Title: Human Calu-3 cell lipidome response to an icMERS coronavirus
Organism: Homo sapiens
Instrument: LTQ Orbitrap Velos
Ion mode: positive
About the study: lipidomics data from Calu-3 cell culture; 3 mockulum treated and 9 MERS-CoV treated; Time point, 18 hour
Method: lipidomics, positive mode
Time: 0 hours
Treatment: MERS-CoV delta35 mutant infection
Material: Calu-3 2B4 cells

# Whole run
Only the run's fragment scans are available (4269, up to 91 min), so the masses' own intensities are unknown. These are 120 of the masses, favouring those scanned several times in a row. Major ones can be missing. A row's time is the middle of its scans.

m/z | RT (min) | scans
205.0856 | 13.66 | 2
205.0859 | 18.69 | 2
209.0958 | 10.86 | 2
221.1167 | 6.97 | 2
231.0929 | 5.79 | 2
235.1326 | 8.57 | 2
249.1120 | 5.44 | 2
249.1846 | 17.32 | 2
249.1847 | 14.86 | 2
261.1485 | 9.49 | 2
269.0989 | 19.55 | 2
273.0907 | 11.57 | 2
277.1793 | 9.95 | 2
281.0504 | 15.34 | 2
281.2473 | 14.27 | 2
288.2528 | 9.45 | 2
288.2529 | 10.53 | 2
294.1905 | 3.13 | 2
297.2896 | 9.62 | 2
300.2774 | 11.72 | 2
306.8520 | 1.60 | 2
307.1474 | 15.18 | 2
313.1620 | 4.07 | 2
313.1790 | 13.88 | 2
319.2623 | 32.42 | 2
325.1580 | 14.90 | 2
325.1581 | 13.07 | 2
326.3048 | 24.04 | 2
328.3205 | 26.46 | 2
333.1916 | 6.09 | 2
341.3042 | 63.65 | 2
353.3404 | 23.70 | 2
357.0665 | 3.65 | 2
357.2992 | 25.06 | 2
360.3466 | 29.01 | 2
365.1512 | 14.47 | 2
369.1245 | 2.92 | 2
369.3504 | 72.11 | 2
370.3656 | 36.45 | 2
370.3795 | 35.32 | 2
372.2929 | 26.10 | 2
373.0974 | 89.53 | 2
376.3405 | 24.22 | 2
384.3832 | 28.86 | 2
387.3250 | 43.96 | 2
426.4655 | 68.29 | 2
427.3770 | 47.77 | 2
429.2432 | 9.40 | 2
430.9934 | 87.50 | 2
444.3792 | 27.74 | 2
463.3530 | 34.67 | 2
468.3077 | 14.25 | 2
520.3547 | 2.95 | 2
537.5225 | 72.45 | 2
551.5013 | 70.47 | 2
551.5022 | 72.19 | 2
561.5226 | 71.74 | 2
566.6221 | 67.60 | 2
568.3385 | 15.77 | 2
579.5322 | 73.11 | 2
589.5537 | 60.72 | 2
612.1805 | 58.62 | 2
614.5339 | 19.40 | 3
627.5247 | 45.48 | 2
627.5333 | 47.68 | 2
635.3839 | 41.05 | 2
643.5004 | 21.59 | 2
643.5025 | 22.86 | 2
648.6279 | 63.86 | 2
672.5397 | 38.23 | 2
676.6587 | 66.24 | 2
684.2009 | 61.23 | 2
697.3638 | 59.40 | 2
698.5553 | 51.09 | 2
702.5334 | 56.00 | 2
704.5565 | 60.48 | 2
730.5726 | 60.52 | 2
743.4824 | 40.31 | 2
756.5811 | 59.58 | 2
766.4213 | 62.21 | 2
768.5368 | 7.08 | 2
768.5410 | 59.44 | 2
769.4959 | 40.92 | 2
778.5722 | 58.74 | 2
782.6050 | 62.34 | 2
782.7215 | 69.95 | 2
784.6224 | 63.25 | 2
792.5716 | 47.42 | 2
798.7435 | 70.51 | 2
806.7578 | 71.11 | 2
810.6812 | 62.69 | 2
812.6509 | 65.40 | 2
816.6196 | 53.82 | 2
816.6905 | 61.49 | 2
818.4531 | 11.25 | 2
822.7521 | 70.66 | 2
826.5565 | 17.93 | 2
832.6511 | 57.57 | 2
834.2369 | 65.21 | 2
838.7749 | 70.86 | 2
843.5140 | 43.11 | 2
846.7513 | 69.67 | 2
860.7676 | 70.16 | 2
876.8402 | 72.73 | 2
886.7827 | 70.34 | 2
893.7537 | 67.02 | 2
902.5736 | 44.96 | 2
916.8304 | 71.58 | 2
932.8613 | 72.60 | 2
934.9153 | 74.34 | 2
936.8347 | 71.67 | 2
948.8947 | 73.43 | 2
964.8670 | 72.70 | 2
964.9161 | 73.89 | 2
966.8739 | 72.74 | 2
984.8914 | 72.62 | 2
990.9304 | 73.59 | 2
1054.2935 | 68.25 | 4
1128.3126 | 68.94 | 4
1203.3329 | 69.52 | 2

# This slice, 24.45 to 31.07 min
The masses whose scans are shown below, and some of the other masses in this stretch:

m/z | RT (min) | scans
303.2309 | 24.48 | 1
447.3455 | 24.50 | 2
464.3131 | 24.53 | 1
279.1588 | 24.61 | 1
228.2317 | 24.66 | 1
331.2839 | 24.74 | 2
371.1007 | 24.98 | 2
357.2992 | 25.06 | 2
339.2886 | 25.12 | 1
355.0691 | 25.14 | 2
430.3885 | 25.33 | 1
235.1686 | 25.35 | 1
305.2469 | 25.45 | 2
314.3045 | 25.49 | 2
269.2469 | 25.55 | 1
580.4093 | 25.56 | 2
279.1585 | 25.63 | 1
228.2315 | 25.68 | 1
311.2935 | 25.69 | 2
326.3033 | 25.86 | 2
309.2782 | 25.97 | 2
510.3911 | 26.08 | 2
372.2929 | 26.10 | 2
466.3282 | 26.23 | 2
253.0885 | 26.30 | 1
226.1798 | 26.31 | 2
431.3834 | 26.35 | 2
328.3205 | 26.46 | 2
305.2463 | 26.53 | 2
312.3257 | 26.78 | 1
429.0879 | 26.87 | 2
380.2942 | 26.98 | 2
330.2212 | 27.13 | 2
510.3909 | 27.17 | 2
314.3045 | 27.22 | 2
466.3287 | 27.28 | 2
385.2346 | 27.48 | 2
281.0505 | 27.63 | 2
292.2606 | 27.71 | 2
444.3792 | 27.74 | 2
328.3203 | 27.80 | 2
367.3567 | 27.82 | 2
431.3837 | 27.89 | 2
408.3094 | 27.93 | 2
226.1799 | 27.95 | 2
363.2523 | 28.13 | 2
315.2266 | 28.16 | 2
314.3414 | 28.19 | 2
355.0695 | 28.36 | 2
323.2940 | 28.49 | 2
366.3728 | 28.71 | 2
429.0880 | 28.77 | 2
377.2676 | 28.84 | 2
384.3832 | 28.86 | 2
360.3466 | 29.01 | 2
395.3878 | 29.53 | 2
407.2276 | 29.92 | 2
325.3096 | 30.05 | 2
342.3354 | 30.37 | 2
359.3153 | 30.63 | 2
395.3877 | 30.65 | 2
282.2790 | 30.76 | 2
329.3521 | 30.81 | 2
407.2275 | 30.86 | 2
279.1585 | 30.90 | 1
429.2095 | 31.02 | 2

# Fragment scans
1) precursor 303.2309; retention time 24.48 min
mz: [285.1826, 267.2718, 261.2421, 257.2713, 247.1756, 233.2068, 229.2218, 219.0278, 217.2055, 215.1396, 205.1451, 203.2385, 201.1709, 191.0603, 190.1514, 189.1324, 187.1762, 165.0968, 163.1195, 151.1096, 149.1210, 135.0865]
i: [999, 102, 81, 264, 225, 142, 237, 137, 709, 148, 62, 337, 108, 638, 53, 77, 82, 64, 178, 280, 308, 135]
The ion is C20H31O2+. A better scan would help confirm this. Much of the strong signal is not assigned to this ion.

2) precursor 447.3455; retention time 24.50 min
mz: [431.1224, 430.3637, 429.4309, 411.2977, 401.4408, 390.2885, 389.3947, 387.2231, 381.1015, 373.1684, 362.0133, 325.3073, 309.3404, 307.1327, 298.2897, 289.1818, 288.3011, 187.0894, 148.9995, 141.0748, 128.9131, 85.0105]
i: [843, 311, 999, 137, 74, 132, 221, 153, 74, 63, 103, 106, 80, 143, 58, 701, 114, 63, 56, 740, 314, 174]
Best ion formula, uncertain: C28H47O4+. Much of the strong signal is not assigned to this ion.

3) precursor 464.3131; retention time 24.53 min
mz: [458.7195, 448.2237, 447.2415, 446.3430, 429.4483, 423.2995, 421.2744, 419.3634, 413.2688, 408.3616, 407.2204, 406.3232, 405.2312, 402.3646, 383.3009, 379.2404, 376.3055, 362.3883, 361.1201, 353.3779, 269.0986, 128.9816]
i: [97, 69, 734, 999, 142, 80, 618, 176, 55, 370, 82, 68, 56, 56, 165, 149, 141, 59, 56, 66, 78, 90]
Best ion formula, uncertain: C23H47NO6P+. A better scan would help confirm this.

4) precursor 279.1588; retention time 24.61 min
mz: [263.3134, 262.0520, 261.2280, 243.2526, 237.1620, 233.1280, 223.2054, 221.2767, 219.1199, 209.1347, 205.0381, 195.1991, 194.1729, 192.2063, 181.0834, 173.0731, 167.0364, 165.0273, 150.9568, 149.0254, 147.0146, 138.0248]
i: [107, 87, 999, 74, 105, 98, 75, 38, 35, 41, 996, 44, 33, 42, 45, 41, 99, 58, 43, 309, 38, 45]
The ion is C16H23O4+. A better scan would help confirm this. Much of the strong signal is not assigned to this ion.

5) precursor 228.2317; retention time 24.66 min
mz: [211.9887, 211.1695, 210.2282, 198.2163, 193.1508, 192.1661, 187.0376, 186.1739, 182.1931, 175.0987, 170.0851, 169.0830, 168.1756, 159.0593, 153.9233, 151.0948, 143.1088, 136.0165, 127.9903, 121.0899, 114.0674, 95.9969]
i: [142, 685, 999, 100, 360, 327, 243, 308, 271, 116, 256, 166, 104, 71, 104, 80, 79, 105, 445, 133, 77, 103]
Best ion formula, uncertain: C14H30NO+.

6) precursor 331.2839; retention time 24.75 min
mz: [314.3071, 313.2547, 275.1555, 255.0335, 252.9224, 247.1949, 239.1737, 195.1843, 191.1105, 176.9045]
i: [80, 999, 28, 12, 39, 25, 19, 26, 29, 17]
Best ion formula, uncertain: C19H39O4+. A better scan would help confirm this. Much of the strong signal is not assigned to this ion.

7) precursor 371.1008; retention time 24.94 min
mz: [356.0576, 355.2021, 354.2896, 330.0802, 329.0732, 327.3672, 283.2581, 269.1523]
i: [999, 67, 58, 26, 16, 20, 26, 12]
Likely siloxane background ion. A better scan would help confirm this. (p = 0.93)

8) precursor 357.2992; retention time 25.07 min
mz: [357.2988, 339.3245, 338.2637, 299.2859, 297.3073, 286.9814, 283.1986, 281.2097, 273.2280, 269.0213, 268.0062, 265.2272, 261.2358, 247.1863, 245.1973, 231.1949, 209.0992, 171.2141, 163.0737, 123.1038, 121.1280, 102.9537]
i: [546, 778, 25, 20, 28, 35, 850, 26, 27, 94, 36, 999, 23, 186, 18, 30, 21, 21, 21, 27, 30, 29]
Best ion formula, uncertain: C21H41O4+. A better scan would help confirm this. Much of the strong signal is not assigned to this ion.

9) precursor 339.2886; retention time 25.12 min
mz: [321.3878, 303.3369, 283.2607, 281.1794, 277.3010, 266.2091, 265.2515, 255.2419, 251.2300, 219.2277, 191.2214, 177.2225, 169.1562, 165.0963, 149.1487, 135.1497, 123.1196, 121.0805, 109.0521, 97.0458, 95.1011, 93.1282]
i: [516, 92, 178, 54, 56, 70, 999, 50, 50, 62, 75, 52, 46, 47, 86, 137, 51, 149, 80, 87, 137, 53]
C21H39O3+; most likely C21H38O3 as [M+H]+. No structure assigned.

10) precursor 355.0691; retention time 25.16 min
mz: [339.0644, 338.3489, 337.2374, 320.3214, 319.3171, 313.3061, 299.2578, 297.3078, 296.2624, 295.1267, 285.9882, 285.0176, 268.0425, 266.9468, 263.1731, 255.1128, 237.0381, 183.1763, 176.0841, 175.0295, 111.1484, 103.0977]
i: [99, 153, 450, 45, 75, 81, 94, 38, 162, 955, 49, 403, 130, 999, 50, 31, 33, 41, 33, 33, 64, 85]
Likely siloxane background ion. A better scan would help confirm this. (p = 0.93)

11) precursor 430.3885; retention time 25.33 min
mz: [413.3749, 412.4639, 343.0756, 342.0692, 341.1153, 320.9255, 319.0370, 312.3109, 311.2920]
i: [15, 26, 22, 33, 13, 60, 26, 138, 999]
Best ion formula, uncertain: C25H52NO4+. A better scan would help confirm this.

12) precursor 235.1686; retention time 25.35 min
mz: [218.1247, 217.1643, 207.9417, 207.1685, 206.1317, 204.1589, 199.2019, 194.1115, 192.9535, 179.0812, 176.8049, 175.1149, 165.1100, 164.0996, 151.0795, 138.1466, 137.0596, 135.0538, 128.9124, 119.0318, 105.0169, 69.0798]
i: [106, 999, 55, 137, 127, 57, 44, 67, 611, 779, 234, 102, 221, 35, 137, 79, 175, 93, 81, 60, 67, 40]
Best ion formula, uncertain: C15H23O2+. This spectrum alone may not be enough to confirm it. Much of the strong signal is not assigned to this ion.

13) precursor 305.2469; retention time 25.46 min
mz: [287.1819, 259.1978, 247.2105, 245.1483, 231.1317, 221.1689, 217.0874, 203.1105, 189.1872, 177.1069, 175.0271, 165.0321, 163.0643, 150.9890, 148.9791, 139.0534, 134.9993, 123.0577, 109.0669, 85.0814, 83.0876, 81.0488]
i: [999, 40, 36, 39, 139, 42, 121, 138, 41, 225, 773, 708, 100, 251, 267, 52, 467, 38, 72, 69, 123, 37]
The ion is C20H33O2+. A better scan would help confirm this. Much of the strong signal is not assigned to this ion.

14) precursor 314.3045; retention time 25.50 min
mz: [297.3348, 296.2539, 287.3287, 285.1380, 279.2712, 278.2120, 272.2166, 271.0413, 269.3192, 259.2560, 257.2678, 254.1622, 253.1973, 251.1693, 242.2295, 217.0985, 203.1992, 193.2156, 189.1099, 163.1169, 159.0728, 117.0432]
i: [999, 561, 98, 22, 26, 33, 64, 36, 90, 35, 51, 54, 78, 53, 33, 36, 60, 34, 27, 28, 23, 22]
Best ion formula, uncertain: C19H40NO2+. Much of the strong signal is not assigned to this ion.

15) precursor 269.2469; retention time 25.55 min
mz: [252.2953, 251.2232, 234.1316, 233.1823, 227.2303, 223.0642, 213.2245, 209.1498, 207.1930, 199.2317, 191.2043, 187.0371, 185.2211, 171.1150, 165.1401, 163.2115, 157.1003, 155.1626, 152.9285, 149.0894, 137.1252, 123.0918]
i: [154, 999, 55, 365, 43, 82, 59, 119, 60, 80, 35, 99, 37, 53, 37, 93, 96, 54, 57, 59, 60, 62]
No annotation.

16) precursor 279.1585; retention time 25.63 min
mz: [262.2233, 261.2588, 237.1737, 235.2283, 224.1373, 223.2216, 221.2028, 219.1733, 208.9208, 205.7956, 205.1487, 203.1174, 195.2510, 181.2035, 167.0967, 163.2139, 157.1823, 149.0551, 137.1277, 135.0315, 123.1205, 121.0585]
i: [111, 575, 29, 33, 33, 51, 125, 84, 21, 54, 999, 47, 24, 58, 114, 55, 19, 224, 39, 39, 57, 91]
The ion is C16H23O4+. A better scan would help confirm this. Much of the strong signal is not assigned to this ion.

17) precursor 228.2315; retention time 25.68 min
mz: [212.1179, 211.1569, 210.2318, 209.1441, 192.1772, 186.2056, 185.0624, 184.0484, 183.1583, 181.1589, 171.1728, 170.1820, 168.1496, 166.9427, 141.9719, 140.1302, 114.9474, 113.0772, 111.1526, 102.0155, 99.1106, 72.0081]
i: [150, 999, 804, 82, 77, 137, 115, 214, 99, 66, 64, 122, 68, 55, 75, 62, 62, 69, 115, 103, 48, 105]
Best ion formula, uncertain: C14H30NO+.

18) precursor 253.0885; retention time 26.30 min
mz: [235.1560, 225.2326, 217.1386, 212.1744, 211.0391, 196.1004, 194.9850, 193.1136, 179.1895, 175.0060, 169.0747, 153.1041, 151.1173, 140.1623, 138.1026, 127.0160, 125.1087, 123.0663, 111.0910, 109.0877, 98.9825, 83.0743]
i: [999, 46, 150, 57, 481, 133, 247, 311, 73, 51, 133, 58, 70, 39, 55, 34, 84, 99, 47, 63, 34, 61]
Small ions: 138.1026 C7H12N3+, 123.0663 C5H7N4+.

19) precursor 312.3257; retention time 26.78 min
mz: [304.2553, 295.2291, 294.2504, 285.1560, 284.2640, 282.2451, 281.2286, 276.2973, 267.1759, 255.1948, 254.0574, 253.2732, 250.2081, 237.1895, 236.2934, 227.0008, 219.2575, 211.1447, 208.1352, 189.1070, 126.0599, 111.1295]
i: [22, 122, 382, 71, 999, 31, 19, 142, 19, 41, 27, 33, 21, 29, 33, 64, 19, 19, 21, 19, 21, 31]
Best ion formula, uncertain: C20H42NO+. A better scan would help confirm this. Much of the strong signal is not assigned to this ion.

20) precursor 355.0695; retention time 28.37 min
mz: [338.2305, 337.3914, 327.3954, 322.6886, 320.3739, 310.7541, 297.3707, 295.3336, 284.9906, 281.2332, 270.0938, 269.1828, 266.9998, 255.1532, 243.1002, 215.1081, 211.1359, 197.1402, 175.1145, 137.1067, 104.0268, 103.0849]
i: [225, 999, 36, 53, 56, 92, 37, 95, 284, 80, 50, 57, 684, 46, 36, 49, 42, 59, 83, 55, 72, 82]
Likely siloxane background ion. A better scan would help confirm this. (p = 0.93)

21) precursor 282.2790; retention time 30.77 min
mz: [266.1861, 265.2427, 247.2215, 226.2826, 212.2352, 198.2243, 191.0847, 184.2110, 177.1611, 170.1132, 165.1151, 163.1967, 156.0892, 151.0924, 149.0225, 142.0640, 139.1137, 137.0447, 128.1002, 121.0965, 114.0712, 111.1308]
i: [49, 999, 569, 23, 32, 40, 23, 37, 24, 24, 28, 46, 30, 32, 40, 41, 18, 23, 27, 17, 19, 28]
The ion is C18H36NO+. A better scan would help confirm this. Much of the strong signal is not assigned to this ion.

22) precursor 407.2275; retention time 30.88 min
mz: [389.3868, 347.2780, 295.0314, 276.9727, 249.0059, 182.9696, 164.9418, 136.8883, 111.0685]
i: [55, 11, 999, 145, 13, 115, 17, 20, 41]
The ion is C20H39O4S2+. A better scan would help confirm this. Much of the strong signal is not assigned to this ion.

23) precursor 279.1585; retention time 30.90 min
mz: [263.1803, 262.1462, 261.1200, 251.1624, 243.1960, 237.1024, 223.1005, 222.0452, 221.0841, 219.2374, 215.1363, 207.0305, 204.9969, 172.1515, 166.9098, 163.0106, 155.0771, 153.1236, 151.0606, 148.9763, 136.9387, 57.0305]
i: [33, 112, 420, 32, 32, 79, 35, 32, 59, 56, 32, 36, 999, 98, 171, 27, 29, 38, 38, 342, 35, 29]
The ion is C16H23O4+. A better scan would help confirm this. Much of the strong signal is not assigned to this ion.

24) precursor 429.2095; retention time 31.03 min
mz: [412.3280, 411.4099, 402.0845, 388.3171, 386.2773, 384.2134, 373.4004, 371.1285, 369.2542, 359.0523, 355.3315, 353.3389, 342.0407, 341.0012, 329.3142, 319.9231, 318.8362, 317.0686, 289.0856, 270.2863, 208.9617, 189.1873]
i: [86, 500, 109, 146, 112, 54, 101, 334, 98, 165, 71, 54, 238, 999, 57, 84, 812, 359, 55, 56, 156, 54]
The ion is C20H38NaO4S2+. This ion alone may not settle the call.

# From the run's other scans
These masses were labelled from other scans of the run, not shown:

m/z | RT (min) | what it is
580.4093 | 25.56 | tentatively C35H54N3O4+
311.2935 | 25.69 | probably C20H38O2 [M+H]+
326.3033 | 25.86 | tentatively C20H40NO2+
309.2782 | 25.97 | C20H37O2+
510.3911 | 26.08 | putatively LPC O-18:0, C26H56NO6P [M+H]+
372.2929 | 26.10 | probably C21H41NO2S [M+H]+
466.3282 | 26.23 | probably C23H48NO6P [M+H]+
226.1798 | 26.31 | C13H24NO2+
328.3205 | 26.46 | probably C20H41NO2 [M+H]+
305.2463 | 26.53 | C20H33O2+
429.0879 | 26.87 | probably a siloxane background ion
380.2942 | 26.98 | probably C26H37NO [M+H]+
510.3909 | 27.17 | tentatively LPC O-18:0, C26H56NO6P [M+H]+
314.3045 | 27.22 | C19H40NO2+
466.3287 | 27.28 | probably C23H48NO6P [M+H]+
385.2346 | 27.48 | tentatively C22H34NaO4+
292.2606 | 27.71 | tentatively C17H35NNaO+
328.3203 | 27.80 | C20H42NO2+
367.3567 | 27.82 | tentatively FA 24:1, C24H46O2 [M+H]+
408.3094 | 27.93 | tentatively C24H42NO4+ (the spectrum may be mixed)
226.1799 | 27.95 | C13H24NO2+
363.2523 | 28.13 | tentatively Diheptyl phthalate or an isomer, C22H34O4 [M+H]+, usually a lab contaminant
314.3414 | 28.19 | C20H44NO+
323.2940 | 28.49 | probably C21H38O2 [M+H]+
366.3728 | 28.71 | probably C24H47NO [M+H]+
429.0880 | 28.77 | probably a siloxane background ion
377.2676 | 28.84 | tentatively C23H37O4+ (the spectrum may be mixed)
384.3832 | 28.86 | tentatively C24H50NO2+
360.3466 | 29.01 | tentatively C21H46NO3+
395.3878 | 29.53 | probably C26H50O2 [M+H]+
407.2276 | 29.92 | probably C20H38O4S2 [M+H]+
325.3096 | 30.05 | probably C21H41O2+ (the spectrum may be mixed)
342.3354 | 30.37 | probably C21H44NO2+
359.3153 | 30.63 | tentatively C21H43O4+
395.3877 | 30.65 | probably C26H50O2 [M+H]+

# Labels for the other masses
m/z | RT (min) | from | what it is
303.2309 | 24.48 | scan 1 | probably C20H31O2+ (the spectrum may be mixed)
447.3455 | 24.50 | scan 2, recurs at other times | tentatively C28H47O4+ (the spectrum may be mixed) (perhaps background, or a peak's tail)
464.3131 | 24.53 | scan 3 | tentatively C23H47NO6P+
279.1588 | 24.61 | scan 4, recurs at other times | probably C16H23O4+ (the spectrum may be mixed) (perhaps background, or a peak's tail)
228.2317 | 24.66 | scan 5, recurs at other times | tentatively C14H30NO+ (perhaps background, or a peak's tail)
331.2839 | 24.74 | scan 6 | tentatively C19H39O4+ (the spectrum may be mixed)
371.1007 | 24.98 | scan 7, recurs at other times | probably a siloxane background ion (perhaps background, or a peak's tail)
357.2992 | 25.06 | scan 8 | tentatively C21H41O4+ (the spectrum may be mixed)
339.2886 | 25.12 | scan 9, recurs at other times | probably C21H38O3 [M+H]+ (perhaps background, or a peak's tail)
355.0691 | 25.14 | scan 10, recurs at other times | probably a siloxane background ion (perhaps background, or a peak's tail)
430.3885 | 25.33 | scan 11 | tentatively C25H52NO4+
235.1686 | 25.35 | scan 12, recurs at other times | tentatively C15H23O2+ (the spectrum may be mixed) (perhaps background, or a peak's tail)
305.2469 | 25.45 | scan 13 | probably C20H33O2+ (the spectrum may be mixed)
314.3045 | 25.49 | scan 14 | tentatively C19H40NO2+ (the spectrum may be mixed)
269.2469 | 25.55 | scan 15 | unassigned
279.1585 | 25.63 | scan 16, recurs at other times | probably C16H23O4+ (the spectrum may be mixed) (perhaps background, or a peak's tail)
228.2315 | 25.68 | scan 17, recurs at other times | tentatively C14H30NO+ (perhaps background, or a peak's tail)
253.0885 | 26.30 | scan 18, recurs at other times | unassigned (perhaps background, or a peak's tail)
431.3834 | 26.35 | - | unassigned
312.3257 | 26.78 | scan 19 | tentatively C20H42NO+ (the spectrum may be mixed)
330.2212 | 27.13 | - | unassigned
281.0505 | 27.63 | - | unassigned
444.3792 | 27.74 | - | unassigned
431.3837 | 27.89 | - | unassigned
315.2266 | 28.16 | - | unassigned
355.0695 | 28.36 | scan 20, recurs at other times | probably a siloxane background ion (perhaps background, or a peak's tail)
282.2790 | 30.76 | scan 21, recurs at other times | probably C18H36NO+ (the spectrum may be mixed) (perhaps background, or a peak's tail)
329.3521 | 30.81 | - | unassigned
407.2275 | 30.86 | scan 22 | probably C20H39O4S2+ (the spectrum may be mixed)
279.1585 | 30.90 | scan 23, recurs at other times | probably C16H23O4+ (the spectrum may be mixed) (perhaps background, or a peak's tail)
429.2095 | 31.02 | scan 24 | probably C20H38NaO4S2+